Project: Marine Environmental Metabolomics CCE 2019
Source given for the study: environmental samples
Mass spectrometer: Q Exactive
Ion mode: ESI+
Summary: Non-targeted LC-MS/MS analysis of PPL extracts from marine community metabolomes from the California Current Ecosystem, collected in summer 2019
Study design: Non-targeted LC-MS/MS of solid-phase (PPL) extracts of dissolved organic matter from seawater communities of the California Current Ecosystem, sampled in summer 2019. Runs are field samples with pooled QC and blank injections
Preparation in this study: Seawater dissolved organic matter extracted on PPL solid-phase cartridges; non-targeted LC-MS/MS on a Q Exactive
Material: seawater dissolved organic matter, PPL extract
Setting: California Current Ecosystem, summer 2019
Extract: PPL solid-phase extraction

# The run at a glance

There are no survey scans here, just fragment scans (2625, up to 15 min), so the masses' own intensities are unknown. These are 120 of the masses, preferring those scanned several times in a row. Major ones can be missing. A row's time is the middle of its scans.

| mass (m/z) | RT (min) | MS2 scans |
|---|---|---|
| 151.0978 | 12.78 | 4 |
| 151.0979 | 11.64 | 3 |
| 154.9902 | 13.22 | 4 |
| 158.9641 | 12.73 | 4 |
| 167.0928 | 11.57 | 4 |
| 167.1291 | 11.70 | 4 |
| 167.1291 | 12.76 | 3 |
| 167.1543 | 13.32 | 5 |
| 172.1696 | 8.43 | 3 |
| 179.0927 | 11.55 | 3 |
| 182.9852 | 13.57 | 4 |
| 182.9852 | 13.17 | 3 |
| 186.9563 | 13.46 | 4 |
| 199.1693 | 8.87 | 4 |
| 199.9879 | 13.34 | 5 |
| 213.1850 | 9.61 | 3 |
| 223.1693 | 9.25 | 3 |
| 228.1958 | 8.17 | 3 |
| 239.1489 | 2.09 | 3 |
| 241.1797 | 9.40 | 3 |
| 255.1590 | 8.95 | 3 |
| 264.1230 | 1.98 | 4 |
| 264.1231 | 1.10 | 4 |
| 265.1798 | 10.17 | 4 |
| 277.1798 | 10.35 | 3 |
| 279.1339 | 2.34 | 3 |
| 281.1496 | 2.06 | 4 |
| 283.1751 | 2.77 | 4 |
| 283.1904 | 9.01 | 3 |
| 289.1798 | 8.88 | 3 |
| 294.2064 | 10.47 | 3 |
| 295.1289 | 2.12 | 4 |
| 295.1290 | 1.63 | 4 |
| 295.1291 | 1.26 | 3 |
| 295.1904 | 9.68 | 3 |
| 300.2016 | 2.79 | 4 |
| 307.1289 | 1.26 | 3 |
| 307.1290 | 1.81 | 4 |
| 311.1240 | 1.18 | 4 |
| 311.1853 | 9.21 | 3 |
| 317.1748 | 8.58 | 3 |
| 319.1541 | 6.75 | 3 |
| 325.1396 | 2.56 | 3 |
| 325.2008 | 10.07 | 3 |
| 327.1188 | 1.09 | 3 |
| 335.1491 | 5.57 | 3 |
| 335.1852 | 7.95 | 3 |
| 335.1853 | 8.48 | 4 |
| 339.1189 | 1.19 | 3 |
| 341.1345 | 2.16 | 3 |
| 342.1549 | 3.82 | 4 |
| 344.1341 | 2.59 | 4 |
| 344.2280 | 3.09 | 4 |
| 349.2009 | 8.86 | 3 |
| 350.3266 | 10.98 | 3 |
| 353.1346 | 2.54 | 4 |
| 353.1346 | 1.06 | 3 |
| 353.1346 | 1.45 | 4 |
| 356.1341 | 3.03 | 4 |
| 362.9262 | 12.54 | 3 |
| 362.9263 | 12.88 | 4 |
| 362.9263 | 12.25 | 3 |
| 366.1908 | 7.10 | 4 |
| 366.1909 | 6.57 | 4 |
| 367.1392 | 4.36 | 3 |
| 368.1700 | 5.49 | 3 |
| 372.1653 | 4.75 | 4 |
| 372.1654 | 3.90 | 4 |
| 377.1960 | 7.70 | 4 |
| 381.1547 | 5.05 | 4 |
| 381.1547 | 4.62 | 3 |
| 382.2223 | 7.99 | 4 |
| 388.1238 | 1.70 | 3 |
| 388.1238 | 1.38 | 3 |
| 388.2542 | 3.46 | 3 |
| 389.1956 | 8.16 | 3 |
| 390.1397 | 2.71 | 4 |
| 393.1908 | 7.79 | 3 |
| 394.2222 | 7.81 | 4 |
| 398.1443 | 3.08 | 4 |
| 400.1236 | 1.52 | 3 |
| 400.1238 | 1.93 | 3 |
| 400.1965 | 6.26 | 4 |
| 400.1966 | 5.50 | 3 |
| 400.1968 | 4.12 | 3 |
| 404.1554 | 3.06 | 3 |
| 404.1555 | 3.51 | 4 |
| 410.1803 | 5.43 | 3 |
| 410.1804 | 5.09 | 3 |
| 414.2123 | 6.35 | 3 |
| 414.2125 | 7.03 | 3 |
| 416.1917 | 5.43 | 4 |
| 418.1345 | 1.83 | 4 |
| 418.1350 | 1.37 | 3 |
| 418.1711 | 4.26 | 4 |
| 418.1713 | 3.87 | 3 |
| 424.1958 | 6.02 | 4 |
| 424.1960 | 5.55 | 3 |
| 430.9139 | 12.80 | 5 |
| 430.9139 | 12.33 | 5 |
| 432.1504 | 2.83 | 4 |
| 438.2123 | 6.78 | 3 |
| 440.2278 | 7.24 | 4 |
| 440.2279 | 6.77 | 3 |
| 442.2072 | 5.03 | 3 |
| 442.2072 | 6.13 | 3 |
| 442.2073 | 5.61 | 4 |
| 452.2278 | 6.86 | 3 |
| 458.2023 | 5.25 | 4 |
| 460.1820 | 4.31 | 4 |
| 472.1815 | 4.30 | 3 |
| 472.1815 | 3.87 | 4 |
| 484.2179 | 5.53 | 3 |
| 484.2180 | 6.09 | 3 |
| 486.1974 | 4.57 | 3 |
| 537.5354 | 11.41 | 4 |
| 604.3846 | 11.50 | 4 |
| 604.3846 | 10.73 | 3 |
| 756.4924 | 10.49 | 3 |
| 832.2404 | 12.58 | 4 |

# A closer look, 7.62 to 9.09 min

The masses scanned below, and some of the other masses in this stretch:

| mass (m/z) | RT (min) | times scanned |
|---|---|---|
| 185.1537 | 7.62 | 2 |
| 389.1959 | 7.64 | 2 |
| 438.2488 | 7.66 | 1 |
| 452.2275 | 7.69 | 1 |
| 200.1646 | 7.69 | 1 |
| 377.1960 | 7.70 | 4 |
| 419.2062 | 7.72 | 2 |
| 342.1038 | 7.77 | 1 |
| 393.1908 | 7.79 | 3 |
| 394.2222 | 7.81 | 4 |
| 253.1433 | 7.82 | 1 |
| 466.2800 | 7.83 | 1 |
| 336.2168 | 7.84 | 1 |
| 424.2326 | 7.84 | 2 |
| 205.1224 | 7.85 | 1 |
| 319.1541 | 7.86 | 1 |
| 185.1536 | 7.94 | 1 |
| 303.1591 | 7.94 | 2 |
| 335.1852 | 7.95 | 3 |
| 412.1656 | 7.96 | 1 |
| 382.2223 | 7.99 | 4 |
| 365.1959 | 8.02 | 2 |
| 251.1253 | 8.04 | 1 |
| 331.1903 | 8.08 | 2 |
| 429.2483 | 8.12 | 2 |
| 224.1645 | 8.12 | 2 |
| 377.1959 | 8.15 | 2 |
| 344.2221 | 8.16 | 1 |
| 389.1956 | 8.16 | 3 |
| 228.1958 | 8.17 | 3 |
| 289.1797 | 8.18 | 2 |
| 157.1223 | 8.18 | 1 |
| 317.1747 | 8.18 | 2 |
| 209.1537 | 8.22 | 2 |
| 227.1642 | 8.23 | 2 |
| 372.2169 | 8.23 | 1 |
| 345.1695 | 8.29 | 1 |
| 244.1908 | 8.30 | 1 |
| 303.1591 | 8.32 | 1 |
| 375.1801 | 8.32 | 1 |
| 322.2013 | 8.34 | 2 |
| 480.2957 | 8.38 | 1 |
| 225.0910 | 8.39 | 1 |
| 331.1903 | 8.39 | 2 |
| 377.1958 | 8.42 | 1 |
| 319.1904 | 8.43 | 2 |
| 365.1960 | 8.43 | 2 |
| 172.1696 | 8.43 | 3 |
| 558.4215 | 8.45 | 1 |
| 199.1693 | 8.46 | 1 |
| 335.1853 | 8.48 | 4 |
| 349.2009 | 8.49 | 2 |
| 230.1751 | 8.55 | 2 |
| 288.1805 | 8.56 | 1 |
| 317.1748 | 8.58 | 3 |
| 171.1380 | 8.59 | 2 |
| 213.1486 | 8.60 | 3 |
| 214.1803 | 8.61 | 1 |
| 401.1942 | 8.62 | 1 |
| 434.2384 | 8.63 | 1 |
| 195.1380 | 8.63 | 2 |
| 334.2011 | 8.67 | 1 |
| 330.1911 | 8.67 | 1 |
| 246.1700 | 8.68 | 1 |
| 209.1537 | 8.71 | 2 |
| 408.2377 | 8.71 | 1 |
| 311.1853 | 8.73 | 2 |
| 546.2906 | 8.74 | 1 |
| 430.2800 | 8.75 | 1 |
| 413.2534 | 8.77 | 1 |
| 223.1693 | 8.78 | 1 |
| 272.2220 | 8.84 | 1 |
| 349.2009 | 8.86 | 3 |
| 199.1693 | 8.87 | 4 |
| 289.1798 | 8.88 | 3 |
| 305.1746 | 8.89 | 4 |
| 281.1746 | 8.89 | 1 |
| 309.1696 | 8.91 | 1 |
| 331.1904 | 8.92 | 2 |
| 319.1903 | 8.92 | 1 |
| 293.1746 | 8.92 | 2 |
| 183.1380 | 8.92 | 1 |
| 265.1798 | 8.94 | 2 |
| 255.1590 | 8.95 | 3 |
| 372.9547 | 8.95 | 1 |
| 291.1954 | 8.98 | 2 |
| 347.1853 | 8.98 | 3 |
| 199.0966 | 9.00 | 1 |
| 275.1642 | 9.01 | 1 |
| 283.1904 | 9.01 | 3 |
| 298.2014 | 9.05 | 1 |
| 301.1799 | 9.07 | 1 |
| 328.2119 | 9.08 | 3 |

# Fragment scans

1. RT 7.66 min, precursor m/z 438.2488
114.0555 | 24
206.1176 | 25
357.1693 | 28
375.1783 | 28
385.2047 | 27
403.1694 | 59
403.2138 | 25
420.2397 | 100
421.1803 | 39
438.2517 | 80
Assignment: Ion formula C23H36NO7+; adduct and structure open. Estimated probability 0.96.
Assigned peaks:
- m/z 438.2517 C23H36NO7+ (precursor)
- m/z 420.2397 C23H34NO6+ (H2O lost)
- m/z 403.2138 C23H31O6+ (H2O + NH3 lost)
- m/z 206.1176 C12H16NO2+

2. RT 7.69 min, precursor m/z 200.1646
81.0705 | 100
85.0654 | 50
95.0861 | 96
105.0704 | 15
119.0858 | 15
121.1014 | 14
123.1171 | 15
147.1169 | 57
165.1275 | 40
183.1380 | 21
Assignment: Ion formula C11H22NO2+; adduct and structure open. Estimated probability 0.96.
Assigned peaks:
- m/z 183.1380 C11H19O2+ (NH3 lost)
- m/z 165.1275 C11H17O+ (H2O + NH3 lost)
- m/z 147.1169 C11H15+ (2 H2O + NH3 lost)
- m/z 123.1171 C9H15+ (C2H7NO2 lost)
- m/z 121.1014 C9H13+
- m/z 119.0858 C9H11+
- m/z 105.0704 C8H9+
- m/z 95.0861 C7H11+
- m/z 85.0654 C5H9O+
- m/z 81.0705 C6H9+

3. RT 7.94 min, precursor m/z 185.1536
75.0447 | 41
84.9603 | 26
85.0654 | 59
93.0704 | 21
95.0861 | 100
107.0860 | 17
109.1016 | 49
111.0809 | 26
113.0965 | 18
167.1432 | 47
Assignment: Ion C11H21O2+, likely [M+H]+ of C11H20O2; structure open. Estimated probability 0.86.
Assigned peaks:
- m/z 167.1432 C11H19O+ (H2O lost)
- m/z 113.0965 C7H13O+ (C4H8O lost)
- m/z 111.0809 C7H11O+ (C4H10O lost)
- m/z 109.1016 C8H13+ (C3H8O2 lost)
- m/z 107.0860 C8H11+
- m/z 95.0861 C7H11+ (C4H10O2 lost)
- m/z 93.0704 C7H9+
- m/z 85.0654 C5H9O+
- m/z 75.0447 C3H7O2+

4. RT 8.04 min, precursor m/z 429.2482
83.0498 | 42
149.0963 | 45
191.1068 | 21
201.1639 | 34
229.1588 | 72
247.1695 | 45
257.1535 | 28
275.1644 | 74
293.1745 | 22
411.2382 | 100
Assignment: Ion formula C22H37O8+; adduct and structure open. Estimated probability 0.99.
Assigned peaks:
- m/z 411.2382 C22H35O7+ (H2O lost)
- m/z 247.1695 C16H23O2+
- m/z 229.1588 C16H21O+
- m/z 201.1639 C15H21+
- m/z 191.1068 C12H15O2+
- m/z 149.0963 C10H13O+
- m/z 83.0498 C5H7O+

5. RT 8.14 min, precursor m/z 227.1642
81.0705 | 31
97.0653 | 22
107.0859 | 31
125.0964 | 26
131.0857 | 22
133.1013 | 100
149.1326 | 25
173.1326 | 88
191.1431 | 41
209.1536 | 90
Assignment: Ion formula C13H23O3+; adduct and structure open. Estimated probability 1.00.
Assigned peaks:
- m/z 209.1536 C13H21O2+ (H2O lost)
- m/z 191.1431 C13H19O+ (2 H2O lost)
- m/z 173.1326 C13H17+ (3 H2O lost)
- m/z 149.1326 C11H17+ (C2H6O3 lost)
- m/z 133.1013 C10H13+
- m/z 131.0857 C10H11+
- m/z 125.0964 C8H13O+
- m/z 107.0859 C8H11+
- m/z 97.0653 C6H9O+
- m/z 81.0705 C6H9+

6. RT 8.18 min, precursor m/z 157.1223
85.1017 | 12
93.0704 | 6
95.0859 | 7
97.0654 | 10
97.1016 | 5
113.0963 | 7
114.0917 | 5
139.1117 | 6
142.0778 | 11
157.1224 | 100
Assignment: Ion formula C9H17O2+; adduct and structure open. Estimated probability 1.00.
Assigned peaks:
- m/z 157.1224 C9H17O2+ (precursor)
- m/z 139.1117 C9H15O+ (H2O lost)
- m/z 113.0963 C7H13O+ (C2H4O lost)
- m/z 97.1016 C7H13+ (C2H4O2 lost)
- m/z 97.0654 C6H9O+ (C3H8O lost)
- m/z 95.0859 C7H11+ (C2H6O2 lost)
- m/z 93.0704 C7H9+
- m/z 85.1017 C6H13+ (C3H4O2 lost)

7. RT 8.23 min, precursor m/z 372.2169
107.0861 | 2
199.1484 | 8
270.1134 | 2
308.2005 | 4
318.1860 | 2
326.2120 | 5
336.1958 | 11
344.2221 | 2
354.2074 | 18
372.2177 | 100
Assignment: Ion formula C22H30NO4+; adduct and structure open. Estimated probability 1.00.
Assigned peaks:
- m/z 372.2177 C22H30NO4+ (precursor)
- m/z 354.2074 C22H28NO3+ (H2O lost)
- m/z 326.2120 C21H28NO2+ (CH2O2 lost)
- m/z 318.1860 C22H24NO+ (3 H2O lost)
- m/z 270.1134 C16H16NO3+
- m/z 199.1484 C15H19+
- m/z 107.0861 C8H11+

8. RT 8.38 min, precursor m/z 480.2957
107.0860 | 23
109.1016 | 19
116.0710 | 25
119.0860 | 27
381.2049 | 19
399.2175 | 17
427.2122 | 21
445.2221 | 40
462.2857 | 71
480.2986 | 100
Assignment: Best ion formula, uncertain: C26H42NO7+. Estimated probability 0.85.
Assigned peaks:
- m/z 480.2986 C26H42NO7+ (precursor)
- m/z 462.2857 C26H40NO6+ (H2O lost)
- m/z 399.2175 C24H31O5+
- m/z 119.0860 C9H11+
- m/z 116.0710 C5H10NO2+
- m/z 109.1016 C8H13+
- m/z 107.0860 C8H11+

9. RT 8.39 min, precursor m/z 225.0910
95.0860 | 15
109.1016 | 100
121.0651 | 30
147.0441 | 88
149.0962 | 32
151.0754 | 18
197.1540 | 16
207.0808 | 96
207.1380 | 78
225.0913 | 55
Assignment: Ion formula C15H13O2+; adduct and structure open.

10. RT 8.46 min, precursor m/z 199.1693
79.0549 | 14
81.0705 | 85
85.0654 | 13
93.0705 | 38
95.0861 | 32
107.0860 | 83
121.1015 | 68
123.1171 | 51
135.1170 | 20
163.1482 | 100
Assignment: Ion C12H23O2+, likely [M+H]+ of C12H22O2; structure open. Estimated probability 0.83.
Assigned peaks:
- m/z 163.1482 C12H19+ (2 H2O lost)
- m/z 135.1170 C10H15+
- m/z 123.1171 C9H15+ (C3H8O2 lost)
- m/z 121.1015 C9H13+
- m/z 107.0860 C8H11+
- m/z 95.0861 C7H11+
- m/z 93.0705 C7H9+
- m/z 85.0654 C5H9O+
- m/z 81.0705 C6H9+
- m/z 79.0549 C6H7+

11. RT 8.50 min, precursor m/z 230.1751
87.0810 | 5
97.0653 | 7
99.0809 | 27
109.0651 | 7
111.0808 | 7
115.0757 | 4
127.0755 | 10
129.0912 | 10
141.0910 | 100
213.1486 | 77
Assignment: Ion C12H24NO3+, likely [M+NH4]+ of C12H20O3; structure open. Estimated probability 0.94.
Assigned peaks:
- m/z 213.1486 C12H21O3+ (NH3 lost)
- m/z 141.0910 C8H13O2+ (C4H11NO lost)
- m/z 129.0912 C7H13O2+
- m/z 127.0755 C7H11O2+
- m/z 115.0757 C6H11O2+
- m/z 111.0808 C7H11O+
- m/z 109.0651 C7H9O+
- m/z 99.0809 C6H11O+
- m/z 97.0653 C6H9O+
- m/z 87.0810 C5H11O+

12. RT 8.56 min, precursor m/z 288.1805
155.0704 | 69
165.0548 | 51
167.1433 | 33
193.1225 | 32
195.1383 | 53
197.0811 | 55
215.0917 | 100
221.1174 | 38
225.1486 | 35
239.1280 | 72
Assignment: Ion C14H26NO5+, likely [M+NH4]+ of C14H22O5; structure open. Estimated probability 0.95.
Assigned peaks:
- m/z 239.1280 C13H19O4+
- m/z 225.1486 C13H21O3+ (CH5NO2 lost)
- m/z 221.1174 C13H17O3+
- m/z 215.0917 C10H15O5+ (C4H11N lost)
- m/z 195.1383 C12H19O2+ (C2H7NO3 lost)
- m/z 193.1225 C12H17O2+
- m/z 167.1433 C11H19O+
- m/z 155.0704 C8H11O3+

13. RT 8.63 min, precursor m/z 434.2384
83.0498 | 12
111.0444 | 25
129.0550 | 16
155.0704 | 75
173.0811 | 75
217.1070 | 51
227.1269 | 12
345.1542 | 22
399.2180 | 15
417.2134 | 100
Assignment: Ion C20H36NO9+, likely [M+NH4]+ of C20H32O9; structure open. Estimated probability 0.93.
Ranked candidates for C20H32O9 [M+NH4]+:
- O=C1CCCCC(=O)OCCOCCOC(=O)CCCCC(=O)OCCCCO1 (in silico) (15%)
- other (85%)
Assigned peaks:
- m/z 417.2134 C20H33O9+ (NH3 lost)
- m/z 217.1070 C10H17O5+
- m/z 173.0811 C8H13O4+
- m/z 155.0704 C8H11O3+
- m/z 129.0550 C6H9O3+
- m/z 111.0444 C6H7O2+
- m/z 83.0498 C5H7O+

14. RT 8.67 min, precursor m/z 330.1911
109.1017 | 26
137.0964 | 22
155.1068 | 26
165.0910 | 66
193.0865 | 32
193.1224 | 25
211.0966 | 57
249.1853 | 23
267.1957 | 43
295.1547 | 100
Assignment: Ion C16H28NO6+, likely [M+NH4]+ of C16H24O6; structure open. Estimated probability 0.88.
Assigned peaks:
- m/z 295.1547 C16H23O5+ (H2O + NH3 lost)
- m/z 211.0966 C11H15O4+
- m/z 193.1224 C12H17O2+
- m/z 165.0910 C10H13O2+
- m/z 155.1068 C9H15O2+
- m/z 137.0964 C9H13O+
- m/z 109.1017 C8H13+

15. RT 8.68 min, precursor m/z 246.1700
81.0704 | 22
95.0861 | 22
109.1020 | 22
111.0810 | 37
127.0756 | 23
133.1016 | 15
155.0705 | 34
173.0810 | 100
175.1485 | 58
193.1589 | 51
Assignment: Best ion formula, uncertain: C12H24NO4+. Estimated probability 0.90.
Assigned peaks:
- m/z 173.0810 C8H13O4+ (C4H11N lost)
- m/z 133.1016 C10H13+
- m/z 127.0756 C7H11O2+
- m/z 111.0810 C7H11O+
- m/z 109.1020 C8H13+
- m/z 95.0861 C7H11+
- m/z 81.0704 C6H9+

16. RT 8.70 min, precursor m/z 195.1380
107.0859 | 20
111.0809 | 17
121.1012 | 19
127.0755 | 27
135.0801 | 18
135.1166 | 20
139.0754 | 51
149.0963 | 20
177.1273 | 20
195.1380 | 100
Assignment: Ion formula C12H19O2+; adduct and structure open. Estimated probability 1.00.
Assigned peaks:
- m/z 195.1380 C12H19O2+ (precursor)
- m/z 177.1273 C12H17O+ (H2O lost)
- m/z 149.0963 C10H13O+ (C2H6O lost)
- m/z 139.0754 C8H11O2+ (C4H8 lost)
- m/z 135.1166 C10H15+ (C2H4O2 lost)
- m/z 135.0801 C9H11O+ (C3H8O lost)
- m/z 127.0755 C7H11O2+ (C5H8 lost)
- m/z 121.1012 C9H13+ (C3H6O2 lost)
- m/z 111.0809 C7H11O+ (C5H8O lost)
- m/z 107.0859 C8H11+ (C4H8O2 lost)

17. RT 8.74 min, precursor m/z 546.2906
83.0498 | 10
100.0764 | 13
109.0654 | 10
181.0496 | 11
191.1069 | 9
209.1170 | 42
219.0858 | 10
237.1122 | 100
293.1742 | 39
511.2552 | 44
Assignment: Best ion formula, uncertain: C26H44NO11+. Estimated probability 0.55.
Assigned peaks:
- m/z 511.2552 C26H39O10+ (H2O + NH3 lost)
- m/z 237.1122 C13H17O4+
- m/z 209.1170 C12H17O3+
- m/z 191.1069 C12H15O2+
- m/z 181.0496 C9H9O4+
- m/z 109.0654 C7H9O+
- m/z 83.0498 C5H7O+

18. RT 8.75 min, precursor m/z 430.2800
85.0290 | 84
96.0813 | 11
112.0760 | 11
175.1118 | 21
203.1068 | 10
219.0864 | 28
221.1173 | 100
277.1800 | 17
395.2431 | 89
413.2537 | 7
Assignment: Ion formula C22H40NO7+; adduct and structure open. Estimated probability 0.91.
Assigned peaks:
- m/z 413.2537 C22H37O7+ (NH3 lost)
- m/z 395.2431 C22H35O6+ (H2O + NH3 lost)
- m/z 221.1173 C13H17O3+
- m/z 219.0864 C9H15O6+
- m/z 203.1068 C13H15O2+
- m/z 175.1118 C12H15O+
- m/z 85.0290 C4H5O2+

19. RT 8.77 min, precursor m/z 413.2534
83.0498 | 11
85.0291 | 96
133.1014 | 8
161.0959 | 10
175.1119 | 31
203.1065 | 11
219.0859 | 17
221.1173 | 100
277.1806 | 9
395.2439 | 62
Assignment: Ion C22H37O7+, likely [M+H]+ of C22H36O7; structure open. Estimated probability 0.78.
Assigned peaks:
- m/z 395.2439 C22H35O6+ (H2O lost)
- m/z 277.1806 C17H25O3+
- m/z 221.1173 C13H17O3+
- m/z 203.1065 C13H15O2+
- m/z 175.1119 C12H15O+
- m/z 161.0959 C11H13O+
- m/z 133.1014 C10H13+
- m/z 85.0291 C4H5O2+
- m/z 83.0498 C5H7O+

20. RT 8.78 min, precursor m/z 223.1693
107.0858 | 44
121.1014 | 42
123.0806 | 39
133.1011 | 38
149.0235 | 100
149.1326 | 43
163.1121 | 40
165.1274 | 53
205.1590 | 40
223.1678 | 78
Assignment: Precursor loses H2O to 205.1590. By mass alone: 163.1121 C11H15O+, 149.1326 C11H17+, 123.0806 C8H11O+, 121.1014 C9H13+, 107.0858 C8H11+. No formula scored well. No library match.

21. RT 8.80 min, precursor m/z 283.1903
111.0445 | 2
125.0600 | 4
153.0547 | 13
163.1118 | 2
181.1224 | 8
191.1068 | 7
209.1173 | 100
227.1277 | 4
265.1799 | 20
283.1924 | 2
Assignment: Ion C16H27O4+, likely [M+H]+ of C16H26O4; structure open. Estimated probability 0.94.
Assigned peaks:
- m/z 283.1924 C16H27O4+ (precursor)
- m/z 265.1799 C16H25O3+ (H2O lost)
- m/z 209.1173 C12H17O3+ (C4H10O lost)
- m/z 181.1224 C11H17O2+
- m/z 153.0547 C8H9O3+
- m/z 125.0600 C7H9O2+

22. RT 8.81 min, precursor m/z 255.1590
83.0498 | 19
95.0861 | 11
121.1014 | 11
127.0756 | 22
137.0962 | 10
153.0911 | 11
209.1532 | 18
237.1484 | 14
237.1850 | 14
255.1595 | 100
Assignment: Ion formula C14H23O4+; adduct and structure open. Estimated probability 0.99.
Assigned peaks:
- m/z 255.1595 C14H23O4+ (precursor)
- m/z 237.1484 C14H21O3+ (H2O lost)
- m/z 153.0911 C9H13O2+
- m/z 137.0962 C9H13O+
- m/z 127.0756 C7H11O2+
- m/z 121.1014 C9H13+
- m/z 95.0861 C7H11+
- m/z 83.0498 C5H7O+

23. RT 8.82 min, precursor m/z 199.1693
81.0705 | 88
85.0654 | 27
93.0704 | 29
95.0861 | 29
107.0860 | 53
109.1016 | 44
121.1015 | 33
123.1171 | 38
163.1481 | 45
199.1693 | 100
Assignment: Ion formula C12H23O2+; adduct and structure open. Estimated probability 1.00.
Assigned peaks:
- m/z 199.1693 C12H23O2+ (precursor)
- m/z 163.1481 C12H19+ (2 H2O lost)
- m/z 123.1171 C9H15+ (C3H8O2 lost)
- m/z 121.1015 C9H13+
- m/z 109.1016 C8H13+ (C4H10O2 lost)
- m/z 107.0860 C8H11+
- m/z 95.0861 C7H11+
- m/z 93.0704 C7H9+
- m/z 85.0654 C5H9O+
- m/z 81.0705 C6H9+

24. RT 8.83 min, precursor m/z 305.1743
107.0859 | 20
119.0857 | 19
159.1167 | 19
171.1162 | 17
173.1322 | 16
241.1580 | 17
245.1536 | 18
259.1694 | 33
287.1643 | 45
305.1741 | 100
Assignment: Ion formula C18H25O4+; adduct and structure open. Estimated probability 1.00.
Assigned peaks:
- m/z 305.1741 C18H25O4+ (precursor)
- m/z 287.1643 C18H23O3+ (H2O lost)
- m/z 259.1694 C17H23O2+ (CH2O2 lost)
- m/z 245.1536 C16H21O2+ (C2H4O2 lost)
- m/z 173.1322 C13H17+
- m/z 159.1167 C12H15+
- m/z 119.0857 C9H11+
- m/z 107.0859 C8H11+

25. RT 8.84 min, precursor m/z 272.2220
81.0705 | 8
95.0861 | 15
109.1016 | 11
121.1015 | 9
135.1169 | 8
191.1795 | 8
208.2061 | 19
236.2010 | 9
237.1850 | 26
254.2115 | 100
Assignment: Ion C15H30NO3+, likely [M+H]+ of C15H29NO3; structure open. Estimated probability 0.98.
Ranked candidates for C15H29NO3 [M+H]+:
- 15-amino-15-oxopentadecanoic acid, NC(=O)CCCCCCCCCCCCCC(=O)O (in silico) (16%)
- other (84%)
Assigned peaks:
- m/z 254.2115 C15H28NO2+ (H2O lost)
- m/z 237.1850 C15H25O2+ (H2O + NH3 lost)
- m/z 236.2010 C15H26NO+ (2 H2O lost)
- m/z 208.2061 C14H26N+ (CH2O2 + H2O lost)
- m/z 191.1795 C14H23+
- m/z 135.1169 C10H15+
- m/z 121.1015 C9H13+
- m/z 109.1016 C8H13+
- m/z 95.0861 C7H11+
- m/z 81.0705 C6H9+

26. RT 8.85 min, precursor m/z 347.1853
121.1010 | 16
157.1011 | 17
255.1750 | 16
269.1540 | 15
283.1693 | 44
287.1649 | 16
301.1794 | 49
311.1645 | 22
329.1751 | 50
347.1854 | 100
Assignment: Ion formula C20H27O5+; adduct and structure open. Estimated probability 1.00.
Assigned peaks:
- m/z 347.1854 C20H27O5+ (precursor)
- m/z 329.1751 C20H25O4+ (H2O lost)
- m/z 311.1645 C20H23O3+ (2 H2O lost)
- m/z 287.1649 C18H23O3+ (C2H4O2 lost)
- m/z 283.1693 C19H23O2+ (CH2O2 + H2O lost)
- m/z 269.1540 C18H21O2+ (C2H6O3 lost)
- m/z 255.1750 C18H23O+ (C2H4O4 lost)
- m/z 157.1011 C12H13+
- m/z 121.1010 C9H13+

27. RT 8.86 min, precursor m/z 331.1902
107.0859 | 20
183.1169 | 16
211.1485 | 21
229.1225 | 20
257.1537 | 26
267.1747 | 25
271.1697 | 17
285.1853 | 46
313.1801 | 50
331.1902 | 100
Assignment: Ion formula C20H27O4+; adduct and structure open. Estimated probability 1.00.
Assigned peaks:
- m/z 331.1902 C20H27O4+ (precursor)
- m/z 313.1801 C20H25O3+ (H2O lost)
- m/z 285.1853 C19H25O2+ (CH2O2 lost)
- m/z 271.1697 C18H23O2+ (C2H4O2 lost)
- m/z 267.1747 C19H23O+ (CH2O2 + H2O lost)
- m/z 257.1537 C17H21O2+ (C3H6O2 lost)
- m/z 229.1225 C15H17O2+
- m/z 211.1485 C16H19+
- m/z 183.1169 C14H15+
- m/z 107.0859 C8H11+

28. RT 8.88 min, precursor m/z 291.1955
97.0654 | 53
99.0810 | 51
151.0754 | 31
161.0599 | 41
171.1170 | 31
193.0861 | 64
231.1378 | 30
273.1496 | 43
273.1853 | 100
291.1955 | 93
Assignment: Ion formula C18H27O3+; adduct and structure open. Estimated probability 1.00.
Assigned peaks:
- m/z 291.1955 C18H27O3+ (precursor)
- m/z 273.1853 C18H25O2+ (H2O lost)
- m/z 231.1378 C15H19O2+ (C3H8O lost)
- m/z 193.0861 C11H13O3+ (C7H14 lost)
- m/z 171.1170 C13H15+
- m/z 161.0599 C10H9O2+
- m/z 151.0754 C9H11O2+
- m/z 99.0810 C6H11O+
- m/z 97.0654 C6H9O+

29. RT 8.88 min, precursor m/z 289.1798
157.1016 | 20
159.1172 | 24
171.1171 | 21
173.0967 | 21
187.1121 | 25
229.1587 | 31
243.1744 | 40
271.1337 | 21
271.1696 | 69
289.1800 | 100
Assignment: Ion formula C18H25O3+; adduct and structure open. Estimated probability 1.00.
Assigned peaks:
- m/z 289.1800 C18H25O3+ (precursor)
- m/z 271.1696 C18H23O2+ (H2O lost)
- m/z 243.1744 C17H23O+ (CH2O2 lost)
- m/z 229.1587 C16H21O+ (C2H4O2 lost)
- m/z 187.1121 C13H15O+
- m/z 173.0967 C12H13O+
- m/z 171.1171 C13H15+
- m/z 159.1172 C12H15+
- m/z 157.1016 C12H13+

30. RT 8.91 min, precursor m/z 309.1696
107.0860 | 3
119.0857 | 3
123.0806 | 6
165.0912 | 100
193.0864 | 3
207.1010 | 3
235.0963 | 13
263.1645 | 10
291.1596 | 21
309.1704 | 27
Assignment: Ion formula C17H25O5+; adduct and structure open. Estimated probability 0.99.
Assigned peaks:
- m/z 309.1704 C17H25O5+ (precursor)
- m/z 291.1596 C17H23O4+ (H2O lost)
- m/z 263.1645 C16H23O3+ (CH2O2 lost)
- m/z 235.0963 C13H15O4+ (C4H10O lost)
- m/z 165.0912 C10H13O2+
- m/z 123.0806 C8H11O+

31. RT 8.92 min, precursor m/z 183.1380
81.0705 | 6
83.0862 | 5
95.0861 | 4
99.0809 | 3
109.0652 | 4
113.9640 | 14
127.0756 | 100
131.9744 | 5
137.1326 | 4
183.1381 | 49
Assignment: Ion formula C11H19O2+; adduct and structure open. Estimated probability 1.00.
Assigned peaks:
- m/z 183.1381 C11H19O2+ (precursor)
- m/z 137.1326 C10H17+ (CH2O2 lost)
- m/z 127.0756 C7H11O2+ (C4H8 lost)
- m/z 109.0652 C7H9O+ (C4H10O lost)
- m/z 95.0861 C7H11+ (C4H8O2 lost)
- m/z 83.0862 C6H11+
- m/z 81.0705 C6H9+

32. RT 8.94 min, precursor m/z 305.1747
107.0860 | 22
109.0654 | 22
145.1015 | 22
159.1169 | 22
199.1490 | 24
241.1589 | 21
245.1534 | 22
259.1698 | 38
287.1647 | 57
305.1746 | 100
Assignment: Ion formula C18H25O4+; adduct and structure open. Estimated probability 1.00.
Assigned peaks:
- m/z 305.1746 C18H25O4+ (precursor)
- m/z 287.1647 C18H23O3+ (H2O lost)
- m/z 259.1698 C17H23O2+ (CH2O2 lost)
- m/z 241.1589 C17H21O+ (CH2O2 + H2O lost)
- m/z 199.1490 C15H19+
- m/z 159.1169 C12H15+
- m/z 145.1015 C11H13+
- m/z 109.0654 C7H9O+
- m/z 107.0860 C8H11+

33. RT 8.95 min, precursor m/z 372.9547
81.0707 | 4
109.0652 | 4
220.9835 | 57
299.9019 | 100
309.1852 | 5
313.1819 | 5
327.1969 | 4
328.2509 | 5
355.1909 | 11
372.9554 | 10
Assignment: Ion C13H15Br2N2O+, likely [M+H]+ of C13H14Br2N2O; structure open. Estimated probability 0.96. Likely class: Indoles and derivatives.
Assigned peaks:
- m/z 372.9554 C13H15Br2N2O+ (precursor)
- m/z 299.9019 C10H8Br2N+ (C3H7NO lost)
- m/z 220.9835 C10H8BrN+•
- m/z 109.0652 C7H9O+
- m/z 81.0707 C6H9+

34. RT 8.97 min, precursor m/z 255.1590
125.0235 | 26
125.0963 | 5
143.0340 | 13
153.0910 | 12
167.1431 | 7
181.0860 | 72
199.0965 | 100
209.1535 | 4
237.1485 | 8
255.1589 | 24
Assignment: Ion C14H23O4+, likely [M+H]+ of C14H22O4; structure open. Estimated probability 0.97.
Ranked candidates for C14H22O4 [M+H]+:
- dibutyl hex-3-ynedioate, CCCCOC(=O)CC#CCC(=O)OCCCC (6%)
- dibutyl 2,3-dimethylidenebutanedioate, C=C(C(=C)C(=O)OCCCC)C(=O)OCCCC (5%)
- other (89%)
Assigned peaks:
- m/z 255.1589 C14H23O4+ (precursor)
- m/z 237.1485 C14H21O3+ (H2O lost)
- m/z 209.1535 C13H21O2+ (CH2O2 lost)
- m/z 199.0965 C10H15O4+ (C4H8 lost)
- m/z 181.0860 C10H13O3+ (C4H10O lost)
- m/z 167.1431 C11H19O+ (C3H4O3 lost)
- m/z 153.0910 C9H13O2+
- m/z 143.0340 C6H7O4+
- m/z 125.0963 C8H13O+
- m/z 125.0235 C6H5O3+

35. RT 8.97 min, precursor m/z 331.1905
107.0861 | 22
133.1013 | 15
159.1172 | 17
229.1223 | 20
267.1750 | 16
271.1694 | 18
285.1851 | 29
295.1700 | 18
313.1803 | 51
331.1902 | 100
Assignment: Ion formula C20H27O4+; adduct and structure open. Estimated probability 0.99.
Assigned peaks:
- m/z 331.1902 C20H27O4+ (precursor)
- m/z 313.1803 C20H25O3+ (H2O lost)
- m/z 295.1700 C20H23O2+ (2 H2O lost)
- m/z 285.1851 C19H25O2+ (CH2O2 lost)
- m/z 271.1694 C18H23O2+ (C2H4O2 lost)
- m/z 267.1750 C19H23O+ (CH2O2 + H2O lost)
- m/z 229.1223 C15H17O2+
- m/z 159.1172 C12H15+
- m/z 133.1013 C10H13+
- m/z 107.0861 C8H11+

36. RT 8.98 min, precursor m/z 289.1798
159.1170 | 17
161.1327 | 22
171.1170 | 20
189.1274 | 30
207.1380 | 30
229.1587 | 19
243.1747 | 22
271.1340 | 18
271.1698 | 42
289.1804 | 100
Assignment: Ion formula C18H25O3+; adduct and structure open. Estimated probability 1.00.
Assigned peaks:
- m/z 289.1804 C18H25O3+ (precursor)
- m/z 271.1698 C18H23O2+ (H2O lost)
- m/z 243.1747 C17H23O+ (CH2O2 lost)
- m/z 229.1587 C16H21O+ (C2H4O2 lost)
- m/z 207.1380 C13H19O2+ (C5H6O lost)
- m/z 189.1274 C13H17O+
- m/z 171.1170 C13H15+
- m/z 161.1327 C12H17+
- m/z 159.1170 C12H15+

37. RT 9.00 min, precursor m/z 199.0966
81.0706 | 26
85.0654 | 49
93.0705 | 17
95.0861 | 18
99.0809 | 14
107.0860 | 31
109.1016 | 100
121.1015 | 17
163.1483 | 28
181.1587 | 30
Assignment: Best ion formula, uncertain: C10H15O4+. Estimated probability 0.87.
Assigned peaks:
- m/z 121.1015 C9H13+ (CH2O4 lost)
- m/z 109.1016 C8H13+ (C2H2O4 lost)
- m/z 107.0860 C8H11+ (C2H4O4 lost)
- m/z 99.0809 C6H11O+
- m/z 95.0861 C7H11+
- m/z 93.0705 C7H9+
- m/z 85.0654 C5H9O+
- m/z 81.0706 C6H9+

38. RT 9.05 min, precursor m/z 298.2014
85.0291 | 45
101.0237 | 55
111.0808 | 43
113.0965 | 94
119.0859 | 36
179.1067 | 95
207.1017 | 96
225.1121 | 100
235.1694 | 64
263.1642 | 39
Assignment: Ion C16H28NO4+, likely [M+NH4]+ of C16H24O4; structure open. Estimated probability 0.93.
Assigned peaks:
- m/z 263.1642 C16H23O3+ (H2O + NH3 lost)
- m/z 235.1694 C15H23O2+ (CH5NO2 lost)
- m/z 225.1121 C12H17O4+ (C4H11N lost)
- m/z 179.1067 C11H15O2+
- m/z 119.0859 C9H11+
- m/z 113.0965 C7H13O+
- m/z 111.0808 C7H11O+
- m/z 101.0237 C4H5O3+
- m/z 85.0291 C4H5O2+

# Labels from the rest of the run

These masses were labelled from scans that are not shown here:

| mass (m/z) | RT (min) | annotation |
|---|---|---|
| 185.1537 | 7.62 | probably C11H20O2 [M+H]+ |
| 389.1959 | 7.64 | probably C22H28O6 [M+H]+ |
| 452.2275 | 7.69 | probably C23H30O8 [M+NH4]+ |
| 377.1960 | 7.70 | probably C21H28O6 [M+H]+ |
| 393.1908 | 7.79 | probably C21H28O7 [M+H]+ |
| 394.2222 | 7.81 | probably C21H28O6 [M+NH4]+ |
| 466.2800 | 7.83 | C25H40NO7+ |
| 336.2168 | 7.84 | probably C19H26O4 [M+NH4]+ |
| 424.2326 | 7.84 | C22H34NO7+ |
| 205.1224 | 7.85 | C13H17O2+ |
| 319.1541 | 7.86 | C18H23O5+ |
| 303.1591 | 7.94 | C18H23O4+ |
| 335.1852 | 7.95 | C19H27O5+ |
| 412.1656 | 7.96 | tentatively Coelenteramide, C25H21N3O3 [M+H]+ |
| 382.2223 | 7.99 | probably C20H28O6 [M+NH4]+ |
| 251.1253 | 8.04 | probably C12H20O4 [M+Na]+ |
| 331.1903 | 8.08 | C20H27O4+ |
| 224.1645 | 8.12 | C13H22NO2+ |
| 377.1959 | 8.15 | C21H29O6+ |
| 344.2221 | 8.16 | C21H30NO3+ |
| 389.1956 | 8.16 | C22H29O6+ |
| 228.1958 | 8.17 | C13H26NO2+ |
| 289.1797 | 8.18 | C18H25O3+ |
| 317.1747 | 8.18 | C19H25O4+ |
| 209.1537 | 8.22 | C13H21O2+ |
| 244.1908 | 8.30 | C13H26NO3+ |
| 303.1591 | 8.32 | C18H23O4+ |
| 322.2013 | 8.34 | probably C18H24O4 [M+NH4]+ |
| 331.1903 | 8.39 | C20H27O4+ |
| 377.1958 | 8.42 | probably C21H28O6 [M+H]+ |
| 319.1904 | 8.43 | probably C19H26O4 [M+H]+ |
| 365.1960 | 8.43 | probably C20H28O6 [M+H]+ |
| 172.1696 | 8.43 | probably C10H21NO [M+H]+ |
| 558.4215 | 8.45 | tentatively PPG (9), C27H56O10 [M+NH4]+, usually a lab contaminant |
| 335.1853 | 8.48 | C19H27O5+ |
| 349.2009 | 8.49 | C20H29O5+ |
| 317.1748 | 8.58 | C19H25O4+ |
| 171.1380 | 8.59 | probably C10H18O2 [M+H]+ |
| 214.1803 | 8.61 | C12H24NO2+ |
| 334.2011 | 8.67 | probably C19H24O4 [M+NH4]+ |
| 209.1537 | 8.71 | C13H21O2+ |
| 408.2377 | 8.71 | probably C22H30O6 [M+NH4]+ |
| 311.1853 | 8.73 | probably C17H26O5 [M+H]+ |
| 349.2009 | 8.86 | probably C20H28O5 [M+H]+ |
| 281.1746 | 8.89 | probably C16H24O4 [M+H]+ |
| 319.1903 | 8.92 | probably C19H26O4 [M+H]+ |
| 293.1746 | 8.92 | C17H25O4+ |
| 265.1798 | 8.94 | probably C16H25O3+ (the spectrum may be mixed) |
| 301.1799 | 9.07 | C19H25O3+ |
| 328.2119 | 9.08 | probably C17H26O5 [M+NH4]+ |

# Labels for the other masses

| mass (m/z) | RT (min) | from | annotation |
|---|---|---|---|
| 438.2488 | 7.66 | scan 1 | C23H36NO7+ |
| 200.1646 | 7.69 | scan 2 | C11H22NO2+ |
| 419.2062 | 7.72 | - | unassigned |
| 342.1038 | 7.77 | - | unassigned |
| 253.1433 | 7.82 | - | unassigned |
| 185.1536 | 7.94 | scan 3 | probably C11H20O2 [M+H]+ |
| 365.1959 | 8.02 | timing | probably [M+H]+ of the molecule that gives 382.2223 (C20H28O6) |
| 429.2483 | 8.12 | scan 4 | C22H37O8+ |
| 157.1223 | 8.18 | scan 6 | C9H17O2+ |
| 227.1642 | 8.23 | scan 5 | C13H23O3+ |
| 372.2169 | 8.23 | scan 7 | C22H30NO4+ |
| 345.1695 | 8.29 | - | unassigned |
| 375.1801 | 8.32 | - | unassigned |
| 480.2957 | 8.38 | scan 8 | tentatively C26H42NO7+ |
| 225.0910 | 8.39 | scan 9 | probably C15H13O2+ |
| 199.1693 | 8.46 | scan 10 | probably C12H22O2 [M+H]+ |
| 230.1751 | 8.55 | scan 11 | probably C12H20O3 [M+NH4]+ |
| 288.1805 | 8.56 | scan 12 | probably C14H22O5 [M+NH4]+ |
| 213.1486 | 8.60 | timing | probably [M+H]+ of the molecule that gives 230.1751 (C12H20O3) |
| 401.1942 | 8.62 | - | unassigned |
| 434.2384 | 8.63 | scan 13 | probably C20H32O9 [M+NH4]+ |
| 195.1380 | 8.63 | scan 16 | C12H19O2+ |
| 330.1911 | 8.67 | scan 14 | probably C16H24O6 [M+NH4]+ |
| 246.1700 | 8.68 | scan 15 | tentatively C12H24NO4+ |
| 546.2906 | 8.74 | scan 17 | tentatively C26H44NO11+ |
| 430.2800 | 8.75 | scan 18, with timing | probably [M+NH4]+ of the molecule that gives 413.2534 (C22H36O7) |
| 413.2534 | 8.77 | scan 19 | probably C22H36O7 [M+H]+ |
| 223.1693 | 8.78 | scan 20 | unassigned |
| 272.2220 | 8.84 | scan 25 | probably C15H29NO3 [M+H]+ |
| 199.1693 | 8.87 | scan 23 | C12H23O2+ |
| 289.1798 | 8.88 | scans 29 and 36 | C18H25O3+ |
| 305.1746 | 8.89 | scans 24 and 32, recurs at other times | C18H25O4+ (perhaps background, or a peak's tail) |
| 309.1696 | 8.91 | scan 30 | C17H25O5+ |
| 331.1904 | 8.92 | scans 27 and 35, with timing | probably [M+H-H2O]+ of the molecule that gives 349.2009 (C20H28O5) |
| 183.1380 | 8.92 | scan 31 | C11H19O2+ |
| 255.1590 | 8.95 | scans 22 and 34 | probably C14H22O4 [M+H]+ |
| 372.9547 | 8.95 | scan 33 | probably C13H14Br2N2O [M+H]+ |
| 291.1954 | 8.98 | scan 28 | C18H27O3+ |
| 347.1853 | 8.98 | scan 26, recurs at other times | C20H27O5+ (perhaps background, or a peak's tail) |
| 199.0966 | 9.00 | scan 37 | tentatively C10H15O4+ |
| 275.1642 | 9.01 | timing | probably [M+H-2H2O]+ of the molecule that gives 328.2119 (C17H26O5) |
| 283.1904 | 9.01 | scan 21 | probably C16H26O4 [M+H]+ |
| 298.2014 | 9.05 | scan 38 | probably C16H24O4 [M+NH4]+ |

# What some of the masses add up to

- At 7.99 min, 2 masses probably come from one molecule, C20H28O6: 382.2223 [M+NH4]+ and 365.1959 [M+H]+.
- At 8.55 min, 2 masses probably come from one molecule, C12H20O3: 230.1751 [M+NH4]+ and 213.1486 [M+H]+.
- At 8.77 min, 2 masses probably come from one molecule, C22H36O7: 413.2534 [M+H]+ and 430.2800 [M+NH4]+.
- At 8.86 min, 2 masses probably come from one molecule, C20H28O5: 349.2009 [M+H]+ and 331.1904 [M+H-H2O]+.
- At 9.08 min, 2 masses probably come from one molecule, C17H26O5: 328.2119 [M+NH4]+ and 275.1642 [M+H-2H2O]+.